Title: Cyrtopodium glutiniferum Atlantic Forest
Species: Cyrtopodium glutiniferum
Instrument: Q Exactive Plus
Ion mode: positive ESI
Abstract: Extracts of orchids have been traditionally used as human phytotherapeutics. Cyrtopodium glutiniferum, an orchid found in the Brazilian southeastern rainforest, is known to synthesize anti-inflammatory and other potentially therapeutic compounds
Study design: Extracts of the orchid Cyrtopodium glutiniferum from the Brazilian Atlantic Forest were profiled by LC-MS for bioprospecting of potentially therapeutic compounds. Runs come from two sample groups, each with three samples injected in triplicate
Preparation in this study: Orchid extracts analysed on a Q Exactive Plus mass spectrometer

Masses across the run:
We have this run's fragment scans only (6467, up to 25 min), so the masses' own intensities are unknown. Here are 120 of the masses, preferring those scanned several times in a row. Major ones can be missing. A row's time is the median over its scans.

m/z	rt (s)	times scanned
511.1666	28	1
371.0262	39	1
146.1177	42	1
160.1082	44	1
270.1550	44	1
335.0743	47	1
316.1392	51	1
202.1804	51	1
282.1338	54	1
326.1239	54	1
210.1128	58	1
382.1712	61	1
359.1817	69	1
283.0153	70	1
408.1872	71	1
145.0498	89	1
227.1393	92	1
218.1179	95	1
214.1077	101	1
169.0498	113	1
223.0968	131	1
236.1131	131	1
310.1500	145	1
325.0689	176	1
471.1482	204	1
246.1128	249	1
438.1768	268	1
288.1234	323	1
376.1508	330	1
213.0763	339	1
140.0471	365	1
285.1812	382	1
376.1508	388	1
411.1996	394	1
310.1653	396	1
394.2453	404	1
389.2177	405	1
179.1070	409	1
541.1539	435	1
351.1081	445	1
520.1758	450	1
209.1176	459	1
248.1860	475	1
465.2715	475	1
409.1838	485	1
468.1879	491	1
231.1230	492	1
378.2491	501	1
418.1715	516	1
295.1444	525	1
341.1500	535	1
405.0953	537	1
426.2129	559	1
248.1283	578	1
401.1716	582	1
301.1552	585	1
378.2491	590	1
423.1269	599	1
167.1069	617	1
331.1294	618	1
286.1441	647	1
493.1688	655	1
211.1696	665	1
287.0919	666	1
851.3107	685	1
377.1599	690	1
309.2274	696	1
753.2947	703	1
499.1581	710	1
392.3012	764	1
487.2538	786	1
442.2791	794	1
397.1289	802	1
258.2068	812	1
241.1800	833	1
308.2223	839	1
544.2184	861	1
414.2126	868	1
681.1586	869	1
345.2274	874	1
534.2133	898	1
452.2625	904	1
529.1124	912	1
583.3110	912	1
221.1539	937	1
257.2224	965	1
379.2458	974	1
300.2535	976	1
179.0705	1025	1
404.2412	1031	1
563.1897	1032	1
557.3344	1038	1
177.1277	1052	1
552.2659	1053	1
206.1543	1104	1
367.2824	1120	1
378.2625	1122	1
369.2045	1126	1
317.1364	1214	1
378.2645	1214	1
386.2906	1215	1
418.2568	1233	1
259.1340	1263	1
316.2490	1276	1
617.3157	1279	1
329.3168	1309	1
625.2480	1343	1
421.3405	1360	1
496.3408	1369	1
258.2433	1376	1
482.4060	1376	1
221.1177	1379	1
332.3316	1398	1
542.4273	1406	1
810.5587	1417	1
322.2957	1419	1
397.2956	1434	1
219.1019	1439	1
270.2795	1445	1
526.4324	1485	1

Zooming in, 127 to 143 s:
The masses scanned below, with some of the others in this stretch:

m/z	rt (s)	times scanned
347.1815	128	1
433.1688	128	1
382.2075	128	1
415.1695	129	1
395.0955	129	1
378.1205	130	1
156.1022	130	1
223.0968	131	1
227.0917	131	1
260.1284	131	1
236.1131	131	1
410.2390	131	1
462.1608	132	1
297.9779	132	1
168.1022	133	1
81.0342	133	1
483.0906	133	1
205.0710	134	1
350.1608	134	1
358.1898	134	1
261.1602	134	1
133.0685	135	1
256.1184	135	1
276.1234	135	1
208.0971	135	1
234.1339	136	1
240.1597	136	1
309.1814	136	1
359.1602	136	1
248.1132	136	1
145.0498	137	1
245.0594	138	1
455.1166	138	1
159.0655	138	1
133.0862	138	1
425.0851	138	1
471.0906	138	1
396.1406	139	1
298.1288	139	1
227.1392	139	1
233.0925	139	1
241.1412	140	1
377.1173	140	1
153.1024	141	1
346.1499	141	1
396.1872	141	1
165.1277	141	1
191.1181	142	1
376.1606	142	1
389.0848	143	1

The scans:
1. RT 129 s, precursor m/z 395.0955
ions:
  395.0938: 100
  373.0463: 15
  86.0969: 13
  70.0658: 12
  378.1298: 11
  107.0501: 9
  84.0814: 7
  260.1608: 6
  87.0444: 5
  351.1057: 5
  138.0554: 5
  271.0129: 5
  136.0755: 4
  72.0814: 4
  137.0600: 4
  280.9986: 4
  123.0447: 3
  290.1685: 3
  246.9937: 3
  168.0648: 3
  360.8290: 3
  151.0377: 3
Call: Mass differences fit CO2 to 351.1057. Low-mass fragments fit 138.0554 C7H8NO2+, 123.0447 C7H7O2+, 107.0501 C7H7O+, 87.0444 C4H7O2+, 86.0969 C5H12N+, 84.0814 C5H10N+, 72.0814 C4H10N+, 70.0658 C4H8N+.

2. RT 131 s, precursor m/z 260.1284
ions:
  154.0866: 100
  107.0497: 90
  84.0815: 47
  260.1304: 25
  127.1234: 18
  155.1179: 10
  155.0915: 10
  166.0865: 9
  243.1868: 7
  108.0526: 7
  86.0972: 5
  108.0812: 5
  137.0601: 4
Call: Ion C15H18NO3+, likely [M+H]+ of C15H17NO3; structure open.
Fragment ions: 260.1304 C15H18NO3+ (precursor); 166.0865 C9H12NO2+ (loss of C6H6O); 154.0866 C8H12NO2+; 137.0601 C8H9O2+; 108.0812 C7H10N+; 107.0497 C7H7O+; 86.0972 C5H12N+; 84.0815 C5H10N+

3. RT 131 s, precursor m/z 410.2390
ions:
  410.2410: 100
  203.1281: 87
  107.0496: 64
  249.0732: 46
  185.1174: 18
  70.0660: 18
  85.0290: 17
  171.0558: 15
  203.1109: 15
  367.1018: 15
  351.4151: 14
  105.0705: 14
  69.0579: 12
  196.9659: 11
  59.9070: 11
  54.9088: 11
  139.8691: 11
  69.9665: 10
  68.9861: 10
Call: Low-mass fragments fit 107.0496 C7H7O+, 105.0705 C8H9+, 85.0290 C4H5O2+.

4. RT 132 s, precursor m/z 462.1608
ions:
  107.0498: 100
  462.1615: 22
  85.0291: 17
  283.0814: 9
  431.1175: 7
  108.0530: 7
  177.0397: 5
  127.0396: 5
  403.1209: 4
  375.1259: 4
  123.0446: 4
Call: Tentative composition C19H28NO12+.
Fragment ions: 462.1615 C19H28NO12+ (precursor); 177.0397 C6H9O6+; 127.0396 C6H7O3+; 123.0446 C7H7O2+; 107.0498 C7H7O+; 85.0291 C4H5O2+

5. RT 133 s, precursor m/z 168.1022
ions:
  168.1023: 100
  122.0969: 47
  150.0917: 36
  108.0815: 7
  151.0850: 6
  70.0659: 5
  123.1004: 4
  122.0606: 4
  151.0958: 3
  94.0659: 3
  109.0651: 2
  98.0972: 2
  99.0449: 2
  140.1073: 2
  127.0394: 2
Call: Ion formula C9H14NO2+; adduct and structure open.
Fragment ions: 168.1023 C9H14NO2+ (precursor); 150.0917 C9H12NO+ (loss of H2O); 140.1073 C8H14NO+ (loss of CO); 122.0969 C8H12N+ (loss of CH2O2); 122.0606 C7H8NO+ (loss of C2H6O); 109.0651 C7H9O+ (loss of C2H5NO); 108.0815 C7H10N+ (loss of C2H4O2); 99.0449 C5H7O2+ (loss of C4H7N); 98.0972 C6H12N+ (loss of C3H2O2); 94.0659 C6H8N+ (loss of C3H6O2); 70.0659 C4H8N+ (loss of C5H6O2)

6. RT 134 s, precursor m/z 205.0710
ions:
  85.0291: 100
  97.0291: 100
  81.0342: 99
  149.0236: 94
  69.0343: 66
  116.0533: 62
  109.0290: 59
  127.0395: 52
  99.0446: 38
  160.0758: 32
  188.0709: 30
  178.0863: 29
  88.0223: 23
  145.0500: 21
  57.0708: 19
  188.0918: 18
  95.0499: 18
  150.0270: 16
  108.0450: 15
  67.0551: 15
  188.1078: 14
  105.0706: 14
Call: Ion formula C8H13O6+; adduct and structure open.
Fragment ions: 145.0500 C6H9O4+ (loss of C2H4O2); 127.0395 C6H7O3+ (loss of C2H6O3); 109.0290 C6H5O2+; 99.0446 C5H7O2+; 97.0291 C5H5O2+; 95.0499 C6H7O+; 85.0291 C4H5O2+; 81.0342 C5H5O+; 69.0343 C4H5O+; 67.0551 C5H7+; 57.0708 C4H9+

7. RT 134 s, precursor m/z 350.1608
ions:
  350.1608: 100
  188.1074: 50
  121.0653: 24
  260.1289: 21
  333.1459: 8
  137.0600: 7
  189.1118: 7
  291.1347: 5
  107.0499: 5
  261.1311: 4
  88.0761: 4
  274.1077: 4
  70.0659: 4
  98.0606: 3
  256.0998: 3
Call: Ranked ion formulas (unconfirmed): C18H24NO6+ 0.58. If C18H24NO6+: fragment formulas: 260.1289 C15H18NO3+, 188.1074 C12H14NO+, 137.0600 C8H9O2+, 121.0653 C8H9O+, 107.0499 C7H7O+. Mass differences fit C6H10O5 to 188.1074.

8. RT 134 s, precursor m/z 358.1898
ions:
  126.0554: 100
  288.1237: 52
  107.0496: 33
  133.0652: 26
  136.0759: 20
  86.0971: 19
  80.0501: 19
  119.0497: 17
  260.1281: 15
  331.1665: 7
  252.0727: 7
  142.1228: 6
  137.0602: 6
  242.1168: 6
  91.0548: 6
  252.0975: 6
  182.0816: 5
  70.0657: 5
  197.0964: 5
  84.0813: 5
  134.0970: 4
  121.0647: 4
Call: Low-mass fragments fit 126.0554 C6H8NO2+, 107.0496 C7H7O+, 91.0548 C7H7+, 86.0971 C5H12N+, 80.0501 C5H6N+, 70.0657 C4H8N+.

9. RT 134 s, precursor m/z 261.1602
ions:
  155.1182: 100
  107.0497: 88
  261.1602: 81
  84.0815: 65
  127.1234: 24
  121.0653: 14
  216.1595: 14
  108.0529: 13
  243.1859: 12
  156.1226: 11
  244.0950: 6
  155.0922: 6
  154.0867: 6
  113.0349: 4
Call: Ion formula C15H21N2O2+; adduct and structure open.
Fragment ions: 261.1602 C15H21N2O2+ (precursor); 155.1182 C8H15N2O+; 154.0867 C8H12NO2+; 127.1234 C7H15N2+; 121.0653 C8H9O+; 113.0349 C4H5N2O2+; 107.0497 C7H7O+; 84.0815 C5H10N+

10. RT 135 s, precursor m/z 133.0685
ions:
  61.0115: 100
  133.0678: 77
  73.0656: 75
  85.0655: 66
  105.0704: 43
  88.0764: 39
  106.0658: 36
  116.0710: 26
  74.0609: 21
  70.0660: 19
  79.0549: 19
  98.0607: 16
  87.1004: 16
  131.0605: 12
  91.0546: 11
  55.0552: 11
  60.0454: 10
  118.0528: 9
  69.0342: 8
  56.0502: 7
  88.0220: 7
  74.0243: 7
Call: Mass differences fit CH4S to 85.0655. Low-mass fragments fit 85.0655 C5H9O+, 73.0656 C4H9O+, 56.0502 C3H6N+.

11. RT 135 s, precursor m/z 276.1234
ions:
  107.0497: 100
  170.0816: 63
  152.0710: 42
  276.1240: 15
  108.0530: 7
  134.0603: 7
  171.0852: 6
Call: Ion C15H18NO4+, likely [M+H]+ of C15H17NO4; structure open.
Fragment ions: 276.1240 C15H18NO4+ (precursor); 170.0816 C8H12NO3+; 152.0710 C8H10NO2+; 134.0603 C8H8NO+; 107.0497 C7H7O+

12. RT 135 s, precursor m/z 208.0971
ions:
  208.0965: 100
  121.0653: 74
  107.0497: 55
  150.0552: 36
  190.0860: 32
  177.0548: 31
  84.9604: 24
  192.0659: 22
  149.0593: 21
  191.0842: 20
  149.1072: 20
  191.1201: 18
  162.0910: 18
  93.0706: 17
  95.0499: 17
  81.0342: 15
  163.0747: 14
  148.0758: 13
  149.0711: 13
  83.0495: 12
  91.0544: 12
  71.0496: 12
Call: Ion formula C11H14NO3+; adduct and structure open.
Fragment ions: 208.0965 C11H14NO3+ (precursor); 192.0659 C10H10NO3+ (loss of CH4); 177.0548 C10H9O3+ (loss of CH5N); 150.0552 C8H8NO2+ (loss of C3H6O); 148.0758 C9H10NO+ (loss of C2H4O2); 121.0653 C8H9O+ (loss of C3H5NO2); 107.0497 C7H7O+; 95.0499 C6H7O+; 93.0706 C7H9+; 91.0544 C7H7+; 83.0495 C5H7O+; 81.0342 C5H5O+; 71.0496 C4H7O+

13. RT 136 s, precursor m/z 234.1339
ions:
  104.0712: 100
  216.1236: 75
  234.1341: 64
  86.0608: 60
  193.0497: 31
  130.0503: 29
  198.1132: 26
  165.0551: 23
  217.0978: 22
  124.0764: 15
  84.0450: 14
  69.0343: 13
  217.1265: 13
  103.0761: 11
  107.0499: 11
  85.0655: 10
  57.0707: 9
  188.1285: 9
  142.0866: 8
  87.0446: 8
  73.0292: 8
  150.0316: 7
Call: Formula C10H19NO5, ion [M+H]+. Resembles Hopantenic acid (CC(C)(CO)C(O)C(=O)NCCCC(=O)O) but not peak for peak; possibly an isomer.
Fragment ions: 234.1341 C10H20NO5+ (precursor); 216.1236 C10H18NO4+ (loss of H2O); 198.1132 C10H16NO3+ (loss of 2 H2O); 130.0503 C5H8NO3+; 104.0712 C4H10NO2+; 103.0761 C5H11O2+; 87.0446 C4H7O2+; 86.0608 C4H8NO+; 85.0655 C5H9O+; 84.0450 C4H6NO+; 69.0343 C4H5O+; 57.0707 C4H9+

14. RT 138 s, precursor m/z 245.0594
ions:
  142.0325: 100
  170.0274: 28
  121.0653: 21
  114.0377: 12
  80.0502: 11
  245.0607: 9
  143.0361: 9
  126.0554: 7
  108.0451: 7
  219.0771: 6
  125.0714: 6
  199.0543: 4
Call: Ion C9H13N2O4S+, likely [M+H]+ of C9H12N2O4S; structure open.
Fragment ions: 245.0607 C9H13N2O4S+ (precursor); 199.0543 C8H11N2O2S+ (loss of CH2O2); 170.0274 C7H8NO2S+ (loss of C2H5NO2); 142.0325 C6H8NOS+; 126.0554 C6H8NO2+; 125.0714 C6H9N2O+; 121.0653 C8H9O+; 114.0377 C5H8NS+; 108.0451 C6H6NO+; 80.0502 C5H6N+
Possible structures for C9H12N2O4S [M+H]+ (probability): O=C(O)CNC(=O)C1CSC2CCC(=O)N21 (in silico) 0.10; O=C(O)CNC(=O)C12CCC(=O)N1CCS2 (in silico) 0.05; not listed 0.85

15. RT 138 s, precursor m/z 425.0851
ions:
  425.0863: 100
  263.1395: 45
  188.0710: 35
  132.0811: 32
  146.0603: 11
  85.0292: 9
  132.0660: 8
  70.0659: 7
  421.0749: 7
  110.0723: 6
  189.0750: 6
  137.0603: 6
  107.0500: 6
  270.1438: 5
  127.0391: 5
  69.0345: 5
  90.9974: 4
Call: Low-mass fragments fit 146.0603 C9H8NO+, 137.0603 C8H9O2+, 132.0811 C9H10N+, 132.0660 C5H10NO3+, 110.0723 C5H8N3+, 107.0500 C7H7O+, 85.0292 C4H5O2+, 70.0659 C4H8N+.

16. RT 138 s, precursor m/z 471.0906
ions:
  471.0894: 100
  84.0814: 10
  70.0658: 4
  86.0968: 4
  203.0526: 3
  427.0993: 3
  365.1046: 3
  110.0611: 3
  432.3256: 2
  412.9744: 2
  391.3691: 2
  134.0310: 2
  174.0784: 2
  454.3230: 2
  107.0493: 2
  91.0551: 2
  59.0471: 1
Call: Low-mass fragments fit 174.0784 C8H8N5+, 110.0611 C6H8NO+, 107.0493 C7H7O+, 91.0551 C7H7+, 86.0968 C5H12N+, 84.0814 C5H10N+, 70.0658 C4H8N+.

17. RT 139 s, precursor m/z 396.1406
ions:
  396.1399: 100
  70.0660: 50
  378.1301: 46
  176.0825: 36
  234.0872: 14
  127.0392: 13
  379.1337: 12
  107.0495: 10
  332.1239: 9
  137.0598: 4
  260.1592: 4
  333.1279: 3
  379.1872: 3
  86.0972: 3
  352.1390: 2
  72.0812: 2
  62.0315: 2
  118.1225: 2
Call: Mass differences fit H2O to 378.1301, C6H10O5 to 234.0872. Low-mass fragments fit 127.0392 C6H7O3+, 107.0495 C7H7O+, 86.0972 C5H12N+.

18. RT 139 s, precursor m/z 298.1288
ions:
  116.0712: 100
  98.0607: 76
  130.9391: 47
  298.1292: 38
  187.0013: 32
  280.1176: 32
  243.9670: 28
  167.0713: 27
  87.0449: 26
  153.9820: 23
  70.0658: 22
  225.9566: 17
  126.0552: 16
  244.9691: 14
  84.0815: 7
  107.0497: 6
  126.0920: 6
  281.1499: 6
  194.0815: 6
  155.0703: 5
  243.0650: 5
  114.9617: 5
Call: Ion C14H20NO6+, likely [M+H]+ of C14H19NO6; structure open.
Fragment ions: 298.1292 C14H20NO6+ (precursor); 194.0815 C10H12NO3+; 167.0713 C9H11O3+; 155.0703 C8H11O3+; 126.0920 C7H12NO+; 126.0552 C6H8NO2+; 116.0712 C5H10NO2+; 107.0497 C7H7O+; 98.0607 C5H8NO+; 87.0449 C4H7O2+; 84.0815 C5H10N+; 70.0658 C4H8N+

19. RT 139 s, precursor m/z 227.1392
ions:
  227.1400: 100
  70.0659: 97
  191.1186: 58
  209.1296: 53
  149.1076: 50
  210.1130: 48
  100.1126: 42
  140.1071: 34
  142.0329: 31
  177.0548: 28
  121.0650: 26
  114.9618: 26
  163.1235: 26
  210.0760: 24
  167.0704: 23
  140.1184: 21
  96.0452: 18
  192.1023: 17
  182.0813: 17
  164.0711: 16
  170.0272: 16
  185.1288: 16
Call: Ion C11H19N2O3+, likely [M+H]+ of C11H18N2O3; structure open.
Fragment ions: 227.1400 C11H19N2O3+ (precursor); 210.1130 C11H16NO3+ (loss of NH3); 209.1296 C11H17N2O2+ (loss of H2O); 192.1023 C11H14NO2+ (loss of H2O + NH3); 191.1186 C11H15N2O+ (loss of 2 H2O); 185.1288 C9H17N2O2+ (loss of C2H2O); 182.0813 C9H12NO3+ (loss of C2H7N); 167.0704 C9H11O3+ (loss of C2H8N2); 164.0711 C9H10NO2+; 163.1235 C10H15N2+ (loss of CH2O2 + H2O); 149.1076 C9H13N2+ (loss of C2H6O3); 140.1071 C8H14NO+ (loss of C3H5NO2); 121.0650 C8H9O+; 100.1126 C6H14N+; 96.0452 C5H6NO+; 70.0659 C4H8N+

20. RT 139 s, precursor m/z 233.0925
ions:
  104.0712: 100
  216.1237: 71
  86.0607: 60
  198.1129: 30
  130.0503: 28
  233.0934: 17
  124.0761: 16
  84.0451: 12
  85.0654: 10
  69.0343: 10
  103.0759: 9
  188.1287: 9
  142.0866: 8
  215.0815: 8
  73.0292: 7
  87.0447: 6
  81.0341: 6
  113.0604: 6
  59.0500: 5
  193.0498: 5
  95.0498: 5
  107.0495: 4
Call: Tentative composition C12H13N2O3+.

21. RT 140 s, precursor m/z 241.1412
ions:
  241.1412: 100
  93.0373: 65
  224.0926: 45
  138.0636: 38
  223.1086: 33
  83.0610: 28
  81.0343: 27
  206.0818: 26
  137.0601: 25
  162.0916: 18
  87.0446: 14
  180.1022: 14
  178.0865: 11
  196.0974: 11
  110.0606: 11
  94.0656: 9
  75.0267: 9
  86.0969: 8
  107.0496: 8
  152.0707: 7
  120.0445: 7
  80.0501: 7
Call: Low-mass fragments fit 94.0656 C6H8N+, 87.0446 C4H7O2+, 86.0969 C5H12N+, 83.0610 C4H7N2+, 80.0501 C5H6N+.

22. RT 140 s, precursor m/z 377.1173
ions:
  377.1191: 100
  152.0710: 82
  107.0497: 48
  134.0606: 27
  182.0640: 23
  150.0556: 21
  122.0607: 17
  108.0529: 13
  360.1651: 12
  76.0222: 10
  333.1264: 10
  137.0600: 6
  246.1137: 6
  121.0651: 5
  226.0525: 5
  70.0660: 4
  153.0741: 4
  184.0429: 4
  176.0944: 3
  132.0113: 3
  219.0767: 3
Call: Tentative composition C18H21N2O5S+.
Fragment ions: 377.1191 C18H21N2O5S+ (precursor); 246.1137 C14H16NO3+; 219.0767 C11H11N2O3+; 184.0429 C8H10NO2S+; 182.0640 C9H12NOS+; 152.0710 C8H10NO2+; 150.0556 C8H8NO2+; 137.0600 C8H9O2+; 134.0606 C8H8NO+; 132.0113 C4H6NO2S+; 122.0607 C7H8NO+; 121.0651 C8H9O+; 107.0497 C7H7O+; 76.0222 C2H6NS+; 70.0660 C4H8N+

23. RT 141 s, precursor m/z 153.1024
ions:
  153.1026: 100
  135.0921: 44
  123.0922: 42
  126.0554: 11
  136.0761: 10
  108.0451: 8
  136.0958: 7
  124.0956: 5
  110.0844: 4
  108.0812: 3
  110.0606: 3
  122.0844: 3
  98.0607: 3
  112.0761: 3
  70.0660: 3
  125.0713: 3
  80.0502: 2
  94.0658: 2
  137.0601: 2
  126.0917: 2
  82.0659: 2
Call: Ion C8H13N2O+, likely [M+H]+ of C8H12N2O; structure open.
Fragment ions: 153.1026 C8H13N2O+ (precursor); 136.0761 C8H10NO+ (loss of NH3); 135.0921 C8H11N2+ (loss of H2O); 126.0917 C7H12NO+ (loss of HCN); 125.0713 C6H9N2O+ (loss of C2H4); 123.0922 C7H11N2+ (loss of CH2O); 112.0761 C6H10NO+ (loss of C2H3N); 110.0606 C6H8NO+ (loss of C2H5N); 108.0812 C7H10N+ (loss of CH3NO); 108.0451 C6H6NO+ (loss of C2H7N); 98.0607 C5H8NO+ (loss of C3H5N); 94.0658 C6H8N+ (loss of C2H5NO); 82.0659 C5H8N+ (loss of C3H5NO); 80.0502 C5H6N+ (loss of C3H7NO); 70.0660 C4H8N+ (loss of C4H5NO)

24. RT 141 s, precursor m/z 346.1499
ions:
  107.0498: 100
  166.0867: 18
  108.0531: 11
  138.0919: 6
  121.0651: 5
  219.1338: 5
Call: Ion C15H24NO8+, likely [M+NH4]+ of C15H20O8; structure open.
Fragment ions: 166.0867 C9H12NO2+; 121.0651 C8H9O+; 107.0498 C7H7O+
Possible structures for C15H20O8 [M+NH4]+ (probability): Salicin, 6'-acetate, CC(=O)OCC1OC(Oc2ccccc2CO)C(O)C(O)C1O 0.11; not listed 0.89

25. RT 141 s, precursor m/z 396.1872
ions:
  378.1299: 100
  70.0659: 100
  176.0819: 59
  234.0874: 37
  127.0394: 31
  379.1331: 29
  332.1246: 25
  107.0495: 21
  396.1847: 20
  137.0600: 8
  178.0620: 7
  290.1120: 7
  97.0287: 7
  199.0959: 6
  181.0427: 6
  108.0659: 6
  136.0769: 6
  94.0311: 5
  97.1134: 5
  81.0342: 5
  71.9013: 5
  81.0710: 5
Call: Tentative composition C16H30NO10+. This ion alone may not settle the call.

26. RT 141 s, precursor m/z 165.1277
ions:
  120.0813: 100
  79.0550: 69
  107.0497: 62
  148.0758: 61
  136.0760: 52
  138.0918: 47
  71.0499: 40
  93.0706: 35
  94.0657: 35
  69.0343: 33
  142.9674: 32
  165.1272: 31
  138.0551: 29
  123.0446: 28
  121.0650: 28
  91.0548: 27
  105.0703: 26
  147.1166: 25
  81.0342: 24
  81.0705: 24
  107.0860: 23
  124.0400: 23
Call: Mass differences fit H2O to 147.1166. Low-mass fragments fit 121.0650 C8H9O+, 120.0813 C8H10N+, 107.0860 C8H11+, 107.0497 C7H7O+, 105.0703 C8H9+, 94.0657 C6H8N+, 93.0706 C7H9+, 91.0548 C7H7+, 81.0705 C6H9+, 81.0342 C5H5O+, 79.0550 C6H7+, 71.0499 C4H7O+, 69.0343 C4H5O+.

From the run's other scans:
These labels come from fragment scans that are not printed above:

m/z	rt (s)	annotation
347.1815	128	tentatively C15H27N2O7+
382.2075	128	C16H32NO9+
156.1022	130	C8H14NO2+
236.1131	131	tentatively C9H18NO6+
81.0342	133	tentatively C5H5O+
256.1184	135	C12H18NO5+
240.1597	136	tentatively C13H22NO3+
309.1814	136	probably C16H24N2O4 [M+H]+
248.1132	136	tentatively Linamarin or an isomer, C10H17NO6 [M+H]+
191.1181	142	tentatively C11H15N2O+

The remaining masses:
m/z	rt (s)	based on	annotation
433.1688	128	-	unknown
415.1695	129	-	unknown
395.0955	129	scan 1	unknown
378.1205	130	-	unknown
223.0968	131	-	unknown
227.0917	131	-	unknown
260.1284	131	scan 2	probably C15H17NO3 [M+H]+
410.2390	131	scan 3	unknown
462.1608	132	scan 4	tentatively C19H28NO12+
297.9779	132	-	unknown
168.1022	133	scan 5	C9H14NO2+
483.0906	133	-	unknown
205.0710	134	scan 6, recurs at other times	C8H13O6+ (perhaps background, or a peak's tail)
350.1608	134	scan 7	unknown
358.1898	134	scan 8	unknown
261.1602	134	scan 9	C15H21N2O2+
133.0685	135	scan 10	unknown
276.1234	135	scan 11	probably C15H17NO4 [M+H]+
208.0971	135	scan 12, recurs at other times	C11H14NO3+ (perhaps background, or a peak's tail)
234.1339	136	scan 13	tentatively Hopantenic acid or an isomer, C10H19NO5 [M+H]+
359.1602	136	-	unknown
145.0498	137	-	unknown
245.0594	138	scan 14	probably C9H12N2O4S [M+H]+
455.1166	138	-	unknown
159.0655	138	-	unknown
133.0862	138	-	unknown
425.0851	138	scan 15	unknown
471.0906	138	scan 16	unknown
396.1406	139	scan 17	unknown
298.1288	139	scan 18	probably C14H19NO6 [M+H]+
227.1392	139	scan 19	probably C11H18N2O3 [M+H]+
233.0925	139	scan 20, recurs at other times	tentatively C12H13N2O3+ (perhaps background, or a peak's tail)
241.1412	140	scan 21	unknown
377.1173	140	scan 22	tentatively C18H21N2O5S+
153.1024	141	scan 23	probably C8H12N2O [M+H]+
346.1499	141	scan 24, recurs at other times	probably C15H20O8 [M+NH4]+ (perhaps background, or a peak's tail)
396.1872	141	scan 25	tentatively C16H30NO10+
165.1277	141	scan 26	unknown
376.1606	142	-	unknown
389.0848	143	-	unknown